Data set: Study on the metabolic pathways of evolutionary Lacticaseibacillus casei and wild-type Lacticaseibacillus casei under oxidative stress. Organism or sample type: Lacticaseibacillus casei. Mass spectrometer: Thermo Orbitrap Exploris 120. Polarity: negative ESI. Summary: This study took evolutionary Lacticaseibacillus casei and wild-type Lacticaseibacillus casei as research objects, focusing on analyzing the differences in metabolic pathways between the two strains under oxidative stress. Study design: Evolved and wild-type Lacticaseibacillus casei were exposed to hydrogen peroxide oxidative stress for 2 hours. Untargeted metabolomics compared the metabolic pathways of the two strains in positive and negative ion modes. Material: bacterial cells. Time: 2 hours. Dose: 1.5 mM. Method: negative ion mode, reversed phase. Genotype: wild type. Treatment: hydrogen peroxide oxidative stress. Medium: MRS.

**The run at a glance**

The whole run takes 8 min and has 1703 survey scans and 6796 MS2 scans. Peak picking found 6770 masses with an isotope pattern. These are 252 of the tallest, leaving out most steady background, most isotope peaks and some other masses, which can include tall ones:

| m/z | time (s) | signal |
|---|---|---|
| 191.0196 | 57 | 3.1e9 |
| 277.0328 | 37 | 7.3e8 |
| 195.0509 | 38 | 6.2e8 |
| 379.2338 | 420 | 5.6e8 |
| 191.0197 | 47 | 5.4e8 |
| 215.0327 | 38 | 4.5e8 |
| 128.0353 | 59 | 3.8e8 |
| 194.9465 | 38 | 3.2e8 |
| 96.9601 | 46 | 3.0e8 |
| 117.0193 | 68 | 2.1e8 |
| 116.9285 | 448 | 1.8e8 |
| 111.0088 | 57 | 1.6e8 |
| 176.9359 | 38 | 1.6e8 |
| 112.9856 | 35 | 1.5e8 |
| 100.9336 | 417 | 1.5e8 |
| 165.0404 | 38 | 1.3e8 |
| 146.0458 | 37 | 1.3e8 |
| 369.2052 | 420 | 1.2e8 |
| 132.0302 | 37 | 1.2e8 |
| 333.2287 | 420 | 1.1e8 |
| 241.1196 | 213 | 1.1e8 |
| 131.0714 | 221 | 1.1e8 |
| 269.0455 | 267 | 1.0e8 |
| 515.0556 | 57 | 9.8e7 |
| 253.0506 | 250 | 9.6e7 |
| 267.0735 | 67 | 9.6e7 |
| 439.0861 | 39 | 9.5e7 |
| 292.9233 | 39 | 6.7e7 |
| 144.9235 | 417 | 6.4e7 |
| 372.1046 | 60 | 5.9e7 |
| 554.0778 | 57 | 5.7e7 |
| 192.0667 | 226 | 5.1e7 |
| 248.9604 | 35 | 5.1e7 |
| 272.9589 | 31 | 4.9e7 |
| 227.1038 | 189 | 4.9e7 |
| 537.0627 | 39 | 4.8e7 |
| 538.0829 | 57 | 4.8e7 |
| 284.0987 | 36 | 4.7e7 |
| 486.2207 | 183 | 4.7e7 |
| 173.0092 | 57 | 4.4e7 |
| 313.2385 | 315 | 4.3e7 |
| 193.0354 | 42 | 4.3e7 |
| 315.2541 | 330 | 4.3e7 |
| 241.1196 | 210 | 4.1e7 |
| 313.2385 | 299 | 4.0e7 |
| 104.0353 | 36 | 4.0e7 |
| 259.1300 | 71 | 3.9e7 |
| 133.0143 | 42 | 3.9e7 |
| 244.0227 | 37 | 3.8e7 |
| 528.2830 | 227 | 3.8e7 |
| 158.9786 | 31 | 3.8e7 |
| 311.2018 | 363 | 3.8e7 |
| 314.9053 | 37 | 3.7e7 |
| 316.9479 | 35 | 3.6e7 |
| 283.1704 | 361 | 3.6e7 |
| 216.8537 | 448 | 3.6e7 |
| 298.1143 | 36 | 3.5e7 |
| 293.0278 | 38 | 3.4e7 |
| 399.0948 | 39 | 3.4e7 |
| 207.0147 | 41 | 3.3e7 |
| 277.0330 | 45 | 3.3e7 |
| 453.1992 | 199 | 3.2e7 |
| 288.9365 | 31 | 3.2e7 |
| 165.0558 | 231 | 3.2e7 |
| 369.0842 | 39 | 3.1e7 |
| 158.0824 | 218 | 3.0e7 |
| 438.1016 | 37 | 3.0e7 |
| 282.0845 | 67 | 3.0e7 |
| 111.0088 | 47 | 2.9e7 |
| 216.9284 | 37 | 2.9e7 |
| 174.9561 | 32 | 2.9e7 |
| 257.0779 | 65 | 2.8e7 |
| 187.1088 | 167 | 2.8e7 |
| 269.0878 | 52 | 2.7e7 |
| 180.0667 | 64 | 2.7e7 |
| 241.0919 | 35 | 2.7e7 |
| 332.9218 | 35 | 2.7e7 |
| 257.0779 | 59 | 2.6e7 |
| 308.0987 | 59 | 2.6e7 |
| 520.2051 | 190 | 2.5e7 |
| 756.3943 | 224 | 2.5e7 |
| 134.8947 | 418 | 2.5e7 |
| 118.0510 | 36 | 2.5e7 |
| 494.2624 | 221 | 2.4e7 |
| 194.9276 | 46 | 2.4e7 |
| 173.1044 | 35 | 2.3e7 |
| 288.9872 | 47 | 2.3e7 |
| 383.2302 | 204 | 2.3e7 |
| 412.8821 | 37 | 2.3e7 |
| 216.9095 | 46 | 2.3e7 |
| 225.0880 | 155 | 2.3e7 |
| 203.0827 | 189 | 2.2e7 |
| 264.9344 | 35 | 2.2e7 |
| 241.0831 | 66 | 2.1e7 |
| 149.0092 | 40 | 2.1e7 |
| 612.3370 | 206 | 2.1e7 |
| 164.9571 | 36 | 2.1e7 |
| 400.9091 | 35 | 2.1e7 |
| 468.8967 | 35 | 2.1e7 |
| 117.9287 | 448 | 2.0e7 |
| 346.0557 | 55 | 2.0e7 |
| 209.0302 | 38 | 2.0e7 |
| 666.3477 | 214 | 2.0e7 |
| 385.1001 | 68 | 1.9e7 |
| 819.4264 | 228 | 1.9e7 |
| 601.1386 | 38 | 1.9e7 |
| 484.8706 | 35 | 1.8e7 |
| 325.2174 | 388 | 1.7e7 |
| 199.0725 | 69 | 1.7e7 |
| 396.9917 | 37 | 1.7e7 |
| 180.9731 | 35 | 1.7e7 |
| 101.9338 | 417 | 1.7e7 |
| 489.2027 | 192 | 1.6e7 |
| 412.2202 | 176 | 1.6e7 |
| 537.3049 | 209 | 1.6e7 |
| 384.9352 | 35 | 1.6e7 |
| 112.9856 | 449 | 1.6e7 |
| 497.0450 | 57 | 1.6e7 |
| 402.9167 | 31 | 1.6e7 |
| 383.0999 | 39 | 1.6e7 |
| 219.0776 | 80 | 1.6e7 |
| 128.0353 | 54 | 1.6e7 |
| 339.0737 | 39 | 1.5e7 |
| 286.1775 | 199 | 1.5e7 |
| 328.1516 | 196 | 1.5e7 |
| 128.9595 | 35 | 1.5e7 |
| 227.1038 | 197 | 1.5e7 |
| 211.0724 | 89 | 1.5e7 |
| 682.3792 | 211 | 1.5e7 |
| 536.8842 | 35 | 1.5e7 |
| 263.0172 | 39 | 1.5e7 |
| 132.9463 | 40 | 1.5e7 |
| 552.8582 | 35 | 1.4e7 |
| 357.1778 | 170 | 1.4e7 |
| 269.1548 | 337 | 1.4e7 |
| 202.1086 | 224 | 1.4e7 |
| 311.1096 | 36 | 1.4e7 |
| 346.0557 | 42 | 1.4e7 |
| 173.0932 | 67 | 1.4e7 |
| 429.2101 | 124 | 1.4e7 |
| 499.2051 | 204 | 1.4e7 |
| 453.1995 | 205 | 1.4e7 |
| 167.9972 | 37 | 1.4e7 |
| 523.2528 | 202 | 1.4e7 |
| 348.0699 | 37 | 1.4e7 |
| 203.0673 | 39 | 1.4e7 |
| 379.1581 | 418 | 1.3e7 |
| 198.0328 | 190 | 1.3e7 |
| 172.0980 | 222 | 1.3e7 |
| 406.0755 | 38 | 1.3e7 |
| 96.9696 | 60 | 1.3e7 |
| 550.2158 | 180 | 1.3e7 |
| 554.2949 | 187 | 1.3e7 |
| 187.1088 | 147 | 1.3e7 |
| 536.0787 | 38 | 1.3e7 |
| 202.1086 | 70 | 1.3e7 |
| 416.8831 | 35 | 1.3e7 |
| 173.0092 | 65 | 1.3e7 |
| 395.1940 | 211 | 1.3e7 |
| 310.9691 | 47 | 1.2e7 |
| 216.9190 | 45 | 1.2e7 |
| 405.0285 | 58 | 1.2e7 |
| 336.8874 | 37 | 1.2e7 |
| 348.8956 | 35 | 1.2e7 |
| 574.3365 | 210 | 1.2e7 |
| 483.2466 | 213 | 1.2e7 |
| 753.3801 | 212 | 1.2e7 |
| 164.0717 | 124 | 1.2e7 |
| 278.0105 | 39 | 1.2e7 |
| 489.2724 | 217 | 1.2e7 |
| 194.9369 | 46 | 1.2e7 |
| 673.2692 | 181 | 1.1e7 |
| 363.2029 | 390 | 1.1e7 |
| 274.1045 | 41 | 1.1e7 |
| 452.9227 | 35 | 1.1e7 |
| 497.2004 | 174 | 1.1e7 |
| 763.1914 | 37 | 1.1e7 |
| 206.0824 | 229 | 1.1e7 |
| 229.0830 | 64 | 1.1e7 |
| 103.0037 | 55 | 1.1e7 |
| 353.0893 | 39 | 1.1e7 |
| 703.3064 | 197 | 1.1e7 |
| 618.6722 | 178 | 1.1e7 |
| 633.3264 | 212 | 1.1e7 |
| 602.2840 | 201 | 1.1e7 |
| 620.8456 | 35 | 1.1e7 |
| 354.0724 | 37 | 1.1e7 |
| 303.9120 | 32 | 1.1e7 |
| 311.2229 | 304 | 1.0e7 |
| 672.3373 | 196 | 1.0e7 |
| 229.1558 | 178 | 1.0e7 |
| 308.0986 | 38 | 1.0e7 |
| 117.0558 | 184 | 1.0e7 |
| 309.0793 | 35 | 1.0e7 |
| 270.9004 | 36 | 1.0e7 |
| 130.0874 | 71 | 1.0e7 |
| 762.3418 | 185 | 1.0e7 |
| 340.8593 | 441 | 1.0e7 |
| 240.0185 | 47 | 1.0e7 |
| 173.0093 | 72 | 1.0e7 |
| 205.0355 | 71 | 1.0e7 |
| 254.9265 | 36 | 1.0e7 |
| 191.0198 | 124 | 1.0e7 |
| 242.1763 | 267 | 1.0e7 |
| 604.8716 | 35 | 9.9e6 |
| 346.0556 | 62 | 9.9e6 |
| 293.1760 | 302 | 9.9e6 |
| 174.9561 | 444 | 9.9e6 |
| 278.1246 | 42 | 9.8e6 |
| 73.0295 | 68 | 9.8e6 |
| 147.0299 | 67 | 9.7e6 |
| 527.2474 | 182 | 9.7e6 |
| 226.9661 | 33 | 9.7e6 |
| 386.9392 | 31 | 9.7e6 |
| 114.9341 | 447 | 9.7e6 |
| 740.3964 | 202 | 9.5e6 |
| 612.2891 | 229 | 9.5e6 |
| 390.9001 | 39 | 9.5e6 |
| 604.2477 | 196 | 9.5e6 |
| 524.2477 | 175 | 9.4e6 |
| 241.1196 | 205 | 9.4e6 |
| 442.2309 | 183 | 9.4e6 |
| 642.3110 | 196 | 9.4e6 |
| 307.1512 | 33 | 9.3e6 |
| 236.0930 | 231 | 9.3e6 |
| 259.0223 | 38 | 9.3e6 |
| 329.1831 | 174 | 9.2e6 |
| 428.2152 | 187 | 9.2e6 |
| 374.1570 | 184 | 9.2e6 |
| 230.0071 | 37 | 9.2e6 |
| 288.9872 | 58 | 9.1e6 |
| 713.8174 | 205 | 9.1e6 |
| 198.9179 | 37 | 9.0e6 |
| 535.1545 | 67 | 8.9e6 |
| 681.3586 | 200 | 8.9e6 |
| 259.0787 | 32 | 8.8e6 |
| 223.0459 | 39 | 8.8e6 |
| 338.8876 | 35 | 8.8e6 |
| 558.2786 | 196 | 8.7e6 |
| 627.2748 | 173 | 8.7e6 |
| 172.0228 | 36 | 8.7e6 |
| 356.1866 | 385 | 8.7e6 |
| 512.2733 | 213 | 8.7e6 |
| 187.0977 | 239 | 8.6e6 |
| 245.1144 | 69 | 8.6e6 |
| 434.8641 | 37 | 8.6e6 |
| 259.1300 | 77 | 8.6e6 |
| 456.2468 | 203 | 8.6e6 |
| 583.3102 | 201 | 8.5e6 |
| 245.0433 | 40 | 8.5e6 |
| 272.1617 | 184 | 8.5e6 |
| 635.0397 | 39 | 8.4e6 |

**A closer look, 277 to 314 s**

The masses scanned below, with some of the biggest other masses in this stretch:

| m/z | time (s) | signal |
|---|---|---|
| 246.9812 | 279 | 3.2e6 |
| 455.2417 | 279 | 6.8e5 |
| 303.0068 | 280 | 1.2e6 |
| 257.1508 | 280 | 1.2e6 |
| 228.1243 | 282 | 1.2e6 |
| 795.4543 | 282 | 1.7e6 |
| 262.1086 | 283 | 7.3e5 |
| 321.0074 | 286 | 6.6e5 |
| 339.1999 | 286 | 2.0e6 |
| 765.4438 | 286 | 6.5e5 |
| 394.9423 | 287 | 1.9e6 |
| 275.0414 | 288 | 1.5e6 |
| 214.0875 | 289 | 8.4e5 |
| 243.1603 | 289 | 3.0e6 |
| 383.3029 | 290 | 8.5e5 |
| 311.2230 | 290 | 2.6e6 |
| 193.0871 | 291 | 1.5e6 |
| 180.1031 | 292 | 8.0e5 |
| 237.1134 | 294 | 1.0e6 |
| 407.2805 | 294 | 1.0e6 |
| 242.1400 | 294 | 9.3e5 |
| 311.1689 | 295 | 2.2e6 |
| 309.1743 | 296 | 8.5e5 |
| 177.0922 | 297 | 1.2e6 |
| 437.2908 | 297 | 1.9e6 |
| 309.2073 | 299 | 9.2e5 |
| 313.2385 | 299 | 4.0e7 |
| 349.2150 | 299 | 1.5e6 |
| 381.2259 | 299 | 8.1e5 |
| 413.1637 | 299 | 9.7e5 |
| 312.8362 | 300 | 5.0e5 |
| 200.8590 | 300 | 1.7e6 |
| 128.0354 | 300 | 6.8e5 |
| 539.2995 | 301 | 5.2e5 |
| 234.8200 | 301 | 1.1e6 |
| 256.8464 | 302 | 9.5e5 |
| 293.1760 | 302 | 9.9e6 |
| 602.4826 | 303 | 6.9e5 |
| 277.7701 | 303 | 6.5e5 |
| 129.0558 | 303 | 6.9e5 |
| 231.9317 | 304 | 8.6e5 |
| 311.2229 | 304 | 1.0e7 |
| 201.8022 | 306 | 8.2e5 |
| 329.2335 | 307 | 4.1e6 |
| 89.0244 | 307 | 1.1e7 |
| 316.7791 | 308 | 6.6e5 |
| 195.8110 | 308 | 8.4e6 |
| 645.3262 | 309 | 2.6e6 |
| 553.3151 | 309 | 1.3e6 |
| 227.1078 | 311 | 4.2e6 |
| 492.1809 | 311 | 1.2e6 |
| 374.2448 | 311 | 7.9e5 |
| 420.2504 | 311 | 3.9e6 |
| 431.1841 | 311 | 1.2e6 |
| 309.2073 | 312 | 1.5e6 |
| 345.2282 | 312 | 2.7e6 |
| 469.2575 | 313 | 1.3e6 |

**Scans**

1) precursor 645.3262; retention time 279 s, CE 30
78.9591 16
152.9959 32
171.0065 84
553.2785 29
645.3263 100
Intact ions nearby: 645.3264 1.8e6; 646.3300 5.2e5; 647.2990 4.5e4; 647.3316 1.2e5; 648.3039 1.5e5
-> C28H54O14P- fits the precursor's mass; [M-H]- of C28H55O14P. Structure not assigned.
Assigned peaks:
  78.9591: O3P-
  152.9959: C3H6O5P-
  171.0065: C3H8O6P-
  553.2785: C25H46O11P-
  645.3263: C28H54O14P- (precursor)

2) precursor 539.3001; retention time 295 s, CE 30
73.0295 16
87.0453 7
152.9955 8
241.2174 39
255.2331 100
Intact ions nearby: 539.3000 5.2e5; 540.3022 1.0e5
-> Ion C25H48O10P-, likely [M-H]- of C25H49O10P; structure open. Class: Glycerophospholipids.
Assigned peaks:
  73.0295: C3H5O2-
  87.0453: C4H7O2-
  152.9955: C3H6O5P-
  241.2174: C15H29O2-
  255.2331: C16H31O2-

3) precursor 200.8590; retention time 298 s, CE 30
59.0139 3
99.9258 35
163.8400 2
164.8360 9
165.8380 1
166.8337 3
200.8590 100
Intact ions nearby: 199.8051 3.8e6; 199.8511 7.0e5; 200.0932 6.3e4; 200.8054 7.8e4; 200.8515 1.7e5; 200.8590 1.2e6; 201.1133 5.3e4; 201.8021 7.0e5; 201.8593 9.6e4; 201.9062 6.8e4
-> Reads as inorganic or metal-containing ion.

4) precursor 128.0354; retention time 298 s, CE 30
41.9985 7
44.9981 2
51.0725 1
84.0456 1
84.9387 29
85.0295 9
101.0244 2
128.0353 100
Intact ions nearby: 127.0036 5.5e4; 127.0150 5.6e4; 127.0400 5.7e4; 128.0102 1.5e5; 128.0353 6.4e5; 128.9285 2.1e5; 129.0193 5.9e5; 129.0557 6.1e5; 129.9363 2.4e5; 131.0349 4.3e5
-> Composition C5H6NO3-; not identified further.

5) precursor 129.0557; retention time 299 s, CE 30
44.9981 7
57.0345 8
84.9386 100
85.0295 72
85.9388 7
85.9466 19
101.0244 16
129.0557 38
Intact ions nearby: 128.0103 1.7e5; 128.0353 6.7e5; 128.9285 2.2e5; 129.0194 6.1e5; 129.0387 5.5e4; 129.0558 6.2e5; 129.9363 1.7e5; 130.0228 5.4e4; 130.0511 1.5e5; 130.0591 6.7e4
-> Composition C6H9O3-; not identified further. The spectrum may be mixed.

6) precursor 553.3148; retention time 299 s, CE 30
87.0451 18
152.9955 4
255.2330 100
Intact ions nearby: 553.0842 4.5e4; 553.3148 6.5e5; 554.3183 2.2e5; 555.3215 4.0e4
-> Tentative composition C26H50O10P-.
Assigned peaks:
  87.0451: C4H7O2-
  152.9955: C3H6O5P-
  255.2330: C16H31O2-

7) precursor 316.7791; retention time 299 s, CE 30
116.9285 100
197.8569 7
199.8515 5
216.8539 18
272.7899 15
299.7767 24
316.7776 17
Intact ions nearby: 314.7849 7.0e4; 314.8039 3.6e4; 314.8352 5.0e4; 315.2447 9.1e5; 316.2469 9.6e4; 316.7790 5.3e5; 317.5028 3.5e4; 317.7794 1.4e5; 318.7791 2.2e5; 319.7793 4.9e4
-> Reads as inorganic or metal-containing ion.

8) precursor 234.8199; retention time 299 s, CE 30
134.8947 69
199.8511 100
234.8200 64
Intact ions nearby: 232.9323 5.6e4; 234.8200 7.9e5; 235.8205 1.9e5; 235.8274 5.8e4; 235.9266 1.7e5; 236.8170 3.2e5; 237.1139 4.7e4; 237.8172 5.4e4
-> Reads as inorganic or metal-containing ion.

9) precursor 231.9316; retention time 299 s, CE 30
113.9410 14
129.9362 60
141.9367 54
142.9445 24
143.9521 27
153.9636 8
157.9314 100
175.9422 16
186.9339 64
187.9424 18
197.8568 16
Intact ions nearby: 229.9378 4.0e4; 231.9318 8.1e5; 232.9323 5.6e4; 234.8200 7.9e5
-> Reads as inorganic or metal-containing ion.

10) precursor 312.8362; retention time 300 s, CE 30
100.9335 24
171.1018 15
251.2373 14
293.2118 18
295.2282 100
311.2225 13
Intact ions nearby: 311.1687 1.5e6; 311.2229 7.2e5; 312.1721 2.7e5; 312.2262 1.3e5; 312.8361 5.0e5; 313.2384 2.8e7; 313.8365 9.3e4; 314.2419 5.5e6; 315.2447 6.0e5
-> Reads as inorganic or metal-containing ion. A better scan would help confirm this. The spectrum may be mixed.

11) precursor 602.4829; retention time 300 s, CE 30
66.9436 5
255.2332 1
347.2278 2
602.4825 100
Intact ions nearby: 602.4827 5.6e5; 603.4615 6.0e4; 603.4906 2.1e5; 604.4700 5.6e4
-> Tentative composition C34H68NO5S-.

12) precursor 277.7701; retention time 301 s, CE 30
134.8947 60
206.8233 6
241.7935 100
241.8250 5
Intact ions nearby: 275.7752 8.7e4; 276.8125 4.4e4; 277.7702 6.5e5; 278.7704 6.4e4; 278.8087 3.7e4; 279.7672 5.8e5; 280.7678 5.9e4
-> Reads as inorganic or metal-containing ion.

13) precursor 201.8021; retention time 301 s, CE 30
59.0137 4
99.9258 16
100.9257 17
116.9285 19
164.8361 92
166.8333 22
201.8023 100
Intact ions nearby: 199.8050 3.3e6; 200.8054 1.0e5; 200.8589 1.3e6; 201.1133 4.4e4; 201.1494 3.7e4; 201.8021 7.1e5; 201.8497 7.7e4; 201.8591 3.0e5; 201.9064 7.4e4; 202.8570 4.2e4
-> Reads as inorganic or metal-containing ion.

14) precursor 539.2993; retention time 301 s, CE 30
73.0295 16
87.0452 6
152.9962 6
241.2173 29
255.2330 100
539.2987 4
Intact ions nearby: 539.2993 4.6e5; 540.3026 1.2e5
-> Ion C25H48O10P-, likely [M-H]- of C25H49O10P; structure open. Class: Glycerophospholipids.
Assigned peaks:
  73.0295: C3H5O2-
  87.0452: C4H7O2-
  152.9962: C3H6O5P-
  241.2173: C15H29O2-
  255.2330: C16H31O2-
  539.2987: C25H48O10P- (precursor)

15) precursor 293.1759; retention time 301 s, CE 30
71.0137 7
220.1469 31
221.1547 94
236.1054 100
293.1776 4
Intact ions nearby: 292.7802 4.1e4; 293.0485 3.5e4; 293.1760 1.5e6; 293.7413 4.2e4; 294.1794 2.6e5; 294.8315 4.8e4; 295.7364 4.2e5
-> Level 4: C17H25O4-.
Assigned peaks:
  71.0137: C3H3O2-
  220.1469: C14H20O2-•
  221.1547: C14H21O2-
  236.1054: C13H16O4-•
  293.1776: C17H25O4- (precursor)

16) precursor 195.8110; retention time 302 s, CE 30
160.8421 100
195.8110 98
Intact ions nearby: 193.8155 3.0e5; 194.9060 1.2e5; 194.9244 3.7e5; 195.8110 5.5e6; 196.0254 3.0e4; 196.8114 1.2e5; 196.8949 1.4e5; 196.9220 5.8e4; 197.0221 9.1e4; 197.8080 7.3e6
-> Reads as inorganic or metal-containing ion. A better scan would help confirm this.

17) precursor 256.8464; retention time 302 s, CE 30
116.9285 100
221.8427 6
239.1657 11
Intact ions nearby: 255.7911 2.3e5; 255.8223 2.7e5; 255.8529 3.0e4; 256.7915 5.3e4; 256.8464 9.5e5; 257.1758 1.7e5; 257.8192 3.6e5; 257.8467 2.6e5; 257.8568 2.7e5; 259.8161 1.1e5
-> Reads as inorganic or metal-containing ion.

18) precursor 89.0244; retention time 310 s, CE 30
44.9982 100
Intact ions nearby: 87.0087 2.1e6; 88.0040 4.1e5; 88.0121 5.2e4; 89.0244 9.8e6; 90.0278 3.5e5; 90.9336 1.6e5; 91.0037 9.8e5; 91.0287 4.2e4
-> Composition C3H5O3-; not identified further. A better scan would help confirm this.
Assigned peaks:
  44.9982: CHO2-

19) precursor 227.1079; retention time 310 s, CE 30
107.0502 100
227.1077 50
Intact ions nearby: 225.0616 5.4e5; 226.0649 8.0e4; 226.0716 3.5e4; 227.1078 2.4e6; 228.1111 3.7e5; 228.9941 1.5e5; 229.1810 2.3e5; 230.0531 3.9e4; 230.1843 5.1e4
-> Ion C15H15O2-, likely [M-H]- of C15H16O2; structure open. Class: Benzene and substituted derivatives.
Candidates for C15H16O2 [M-H]-, with the chance of each:
  0.15 2-[(2-hydroxy-5-methylphenyl)methyl]-4-methylphenol, Cc1ccc(O)c(Cc2cc(C)ccc2O)c1
  0.04 4-[(4-hydroxy-3-methylphenyl)methyl]-2-methylphenol, Cc1cc(Cc2ccc(O)c(C)c2)ccc1O
  0.81 none of these
Assigned peaks:
  107.0502: C7H7O-
  227.1077: C15H15O2- (precursor)

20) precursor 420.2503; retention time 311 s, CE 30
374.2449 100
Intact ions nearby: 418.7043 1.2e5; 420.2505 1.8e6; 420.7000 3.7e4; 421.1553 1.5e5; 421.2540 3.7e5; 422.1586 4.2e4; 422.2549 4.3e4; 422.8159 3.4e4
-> Composition C22H34N3O5-; not identified further. Class: Benzene and substituted derivatives.
Assigned peaks:
  374.2449: C21H32N3O3-

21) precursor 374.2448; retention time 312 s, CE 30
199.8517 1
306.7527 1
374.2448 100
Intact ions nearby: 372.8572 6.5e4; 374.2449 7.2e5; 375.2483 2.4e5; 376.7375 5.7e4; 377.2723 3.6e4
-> Comes out with scan 20, whose fragments include this mass, so it may be a piece formed before the scan. From this scan alone: Composition C21H32N3O3-; not identified further. This ion alone may not settle the call.

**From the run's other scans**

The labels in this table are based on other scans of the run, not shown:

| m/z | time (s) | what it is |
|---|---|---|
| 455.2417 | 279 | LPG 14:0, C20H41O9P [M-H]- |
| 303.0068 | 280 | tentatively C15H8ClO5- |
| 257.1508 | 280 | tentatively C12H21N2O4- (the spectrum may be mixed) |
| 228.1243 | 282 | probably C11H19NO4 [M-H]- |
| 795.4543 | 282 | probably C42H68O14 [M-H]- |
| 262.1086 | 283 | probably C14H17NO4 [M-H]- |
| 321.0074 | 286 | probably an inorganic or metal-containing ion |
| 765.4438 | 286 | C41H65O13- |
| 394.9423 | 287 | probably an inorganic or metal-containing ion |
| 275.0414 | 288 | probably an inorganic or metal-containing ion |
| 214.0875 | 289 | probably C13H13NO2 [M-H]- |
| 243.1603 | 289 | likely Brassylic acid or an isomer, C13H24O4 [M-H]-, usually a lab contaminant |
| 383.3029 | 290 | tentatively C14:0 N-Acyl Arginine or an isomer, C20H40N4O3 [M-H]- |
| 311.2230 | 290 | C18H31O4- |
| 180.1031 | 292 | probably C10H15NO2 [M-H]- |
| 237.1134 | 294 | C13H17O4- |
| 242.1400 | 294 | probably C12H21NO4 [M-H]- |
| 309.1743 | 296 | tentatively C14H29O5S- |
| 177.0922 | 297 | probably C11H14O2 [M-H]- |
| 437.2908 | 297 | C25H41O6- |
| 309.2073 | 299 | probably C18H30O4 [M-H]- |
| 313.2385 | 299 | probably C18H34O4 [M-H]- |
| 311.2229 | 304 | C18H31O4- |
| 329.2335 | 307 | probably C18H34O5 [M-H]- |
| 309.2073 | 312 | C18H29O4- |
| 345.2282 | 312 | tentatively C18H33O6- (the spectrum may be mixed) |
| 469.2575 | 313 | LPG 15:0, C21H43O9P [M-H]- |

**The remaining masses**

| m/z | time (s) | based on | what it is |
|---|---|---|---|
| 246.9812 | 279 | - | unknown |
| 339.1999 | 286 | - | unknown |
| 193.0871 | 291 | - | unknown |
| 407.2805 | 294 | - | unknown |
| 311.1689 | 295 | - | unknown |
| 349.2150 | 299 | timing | probably [M+Cl]- of the molecule that gives 313.2385 (C18H34O4) |
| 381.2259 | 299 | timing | probably [M-H+HCOONa]- of the molecule that gives 313.2385 (C18H34O4) |
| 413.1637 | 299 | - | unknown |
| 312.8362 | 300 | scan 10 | probably an inorganic or metal-containing ion |
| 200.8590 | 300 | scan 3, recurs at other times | probably an inorganic or metal-containing ion (perhaps background, or a peak's tail) |
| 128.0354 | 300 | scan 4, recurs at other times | probably C5H6NO3- (perhaps background, or a peak's tail) |
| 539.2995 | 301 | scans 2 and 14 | probably C25H49O10P [M-H]- |
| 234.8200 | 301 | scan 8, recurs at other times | probably an inorganic or metal-containing ion (perhaps background, or a peak's tail) |
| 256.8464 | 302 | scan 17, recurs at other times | probably an inorganic or metal-containing ion (perhaps background, or a peak's tail) |
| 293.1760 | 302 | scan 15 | C17H25O4- |
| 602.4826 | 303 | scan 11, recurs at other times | tentatively C34H68NO5S- (perhaps background, or a peak's tail) |
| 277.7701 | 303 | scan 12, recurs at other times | probably an inorganic or metal-containing ion (perhaps background, or a peak's tail) |
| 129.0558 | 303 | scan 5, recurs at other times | probably C6H9O3- (the spectrum may be mixed) (perhaps background, or a peak's tail) |
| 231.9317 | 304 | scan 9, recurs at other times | probably an inorganic or metal-containing ion (perhaps background, or a peak's tail) |
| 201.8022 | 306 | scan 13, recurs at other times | probably an inorganic or metal-containing ion (perhaps background, or a peak's tail) |
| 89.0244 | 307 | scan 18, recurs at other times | probably C3H5O3- (perhaps background, or a peak's tail) |
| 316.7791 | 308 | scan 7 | probably an inorganic or metal-containing ion |
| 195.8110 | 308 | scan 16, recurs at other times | probably an inorganic or metal-containing ion (perhaps background, or a peak's tail) |
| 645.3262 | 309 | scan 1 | probably C28H55O14P [M-H]- |
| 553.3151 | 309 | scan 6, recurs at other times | tentatively C26H50O10P- (perhaps background, or a peak's tail) |
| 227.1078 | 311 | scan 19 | probably C15H16O2 [M-H]- |
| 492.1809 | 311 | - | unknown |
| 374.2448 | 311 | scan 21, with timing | C21H32N3O3-, probably an in-source fragment of the molecule that gives 420.2504 (C22H34N3O5-) |
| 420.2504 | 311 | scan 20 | C22H34N3O5- |
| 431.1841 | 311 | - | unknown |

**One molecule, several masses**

- At 299 s, 3 masses probably come from one molecule, C18H34O4: 313.2385 [M-H]-, 349.2150 [M+Cl]- and 381.2259 [M-H+HCOONa]-.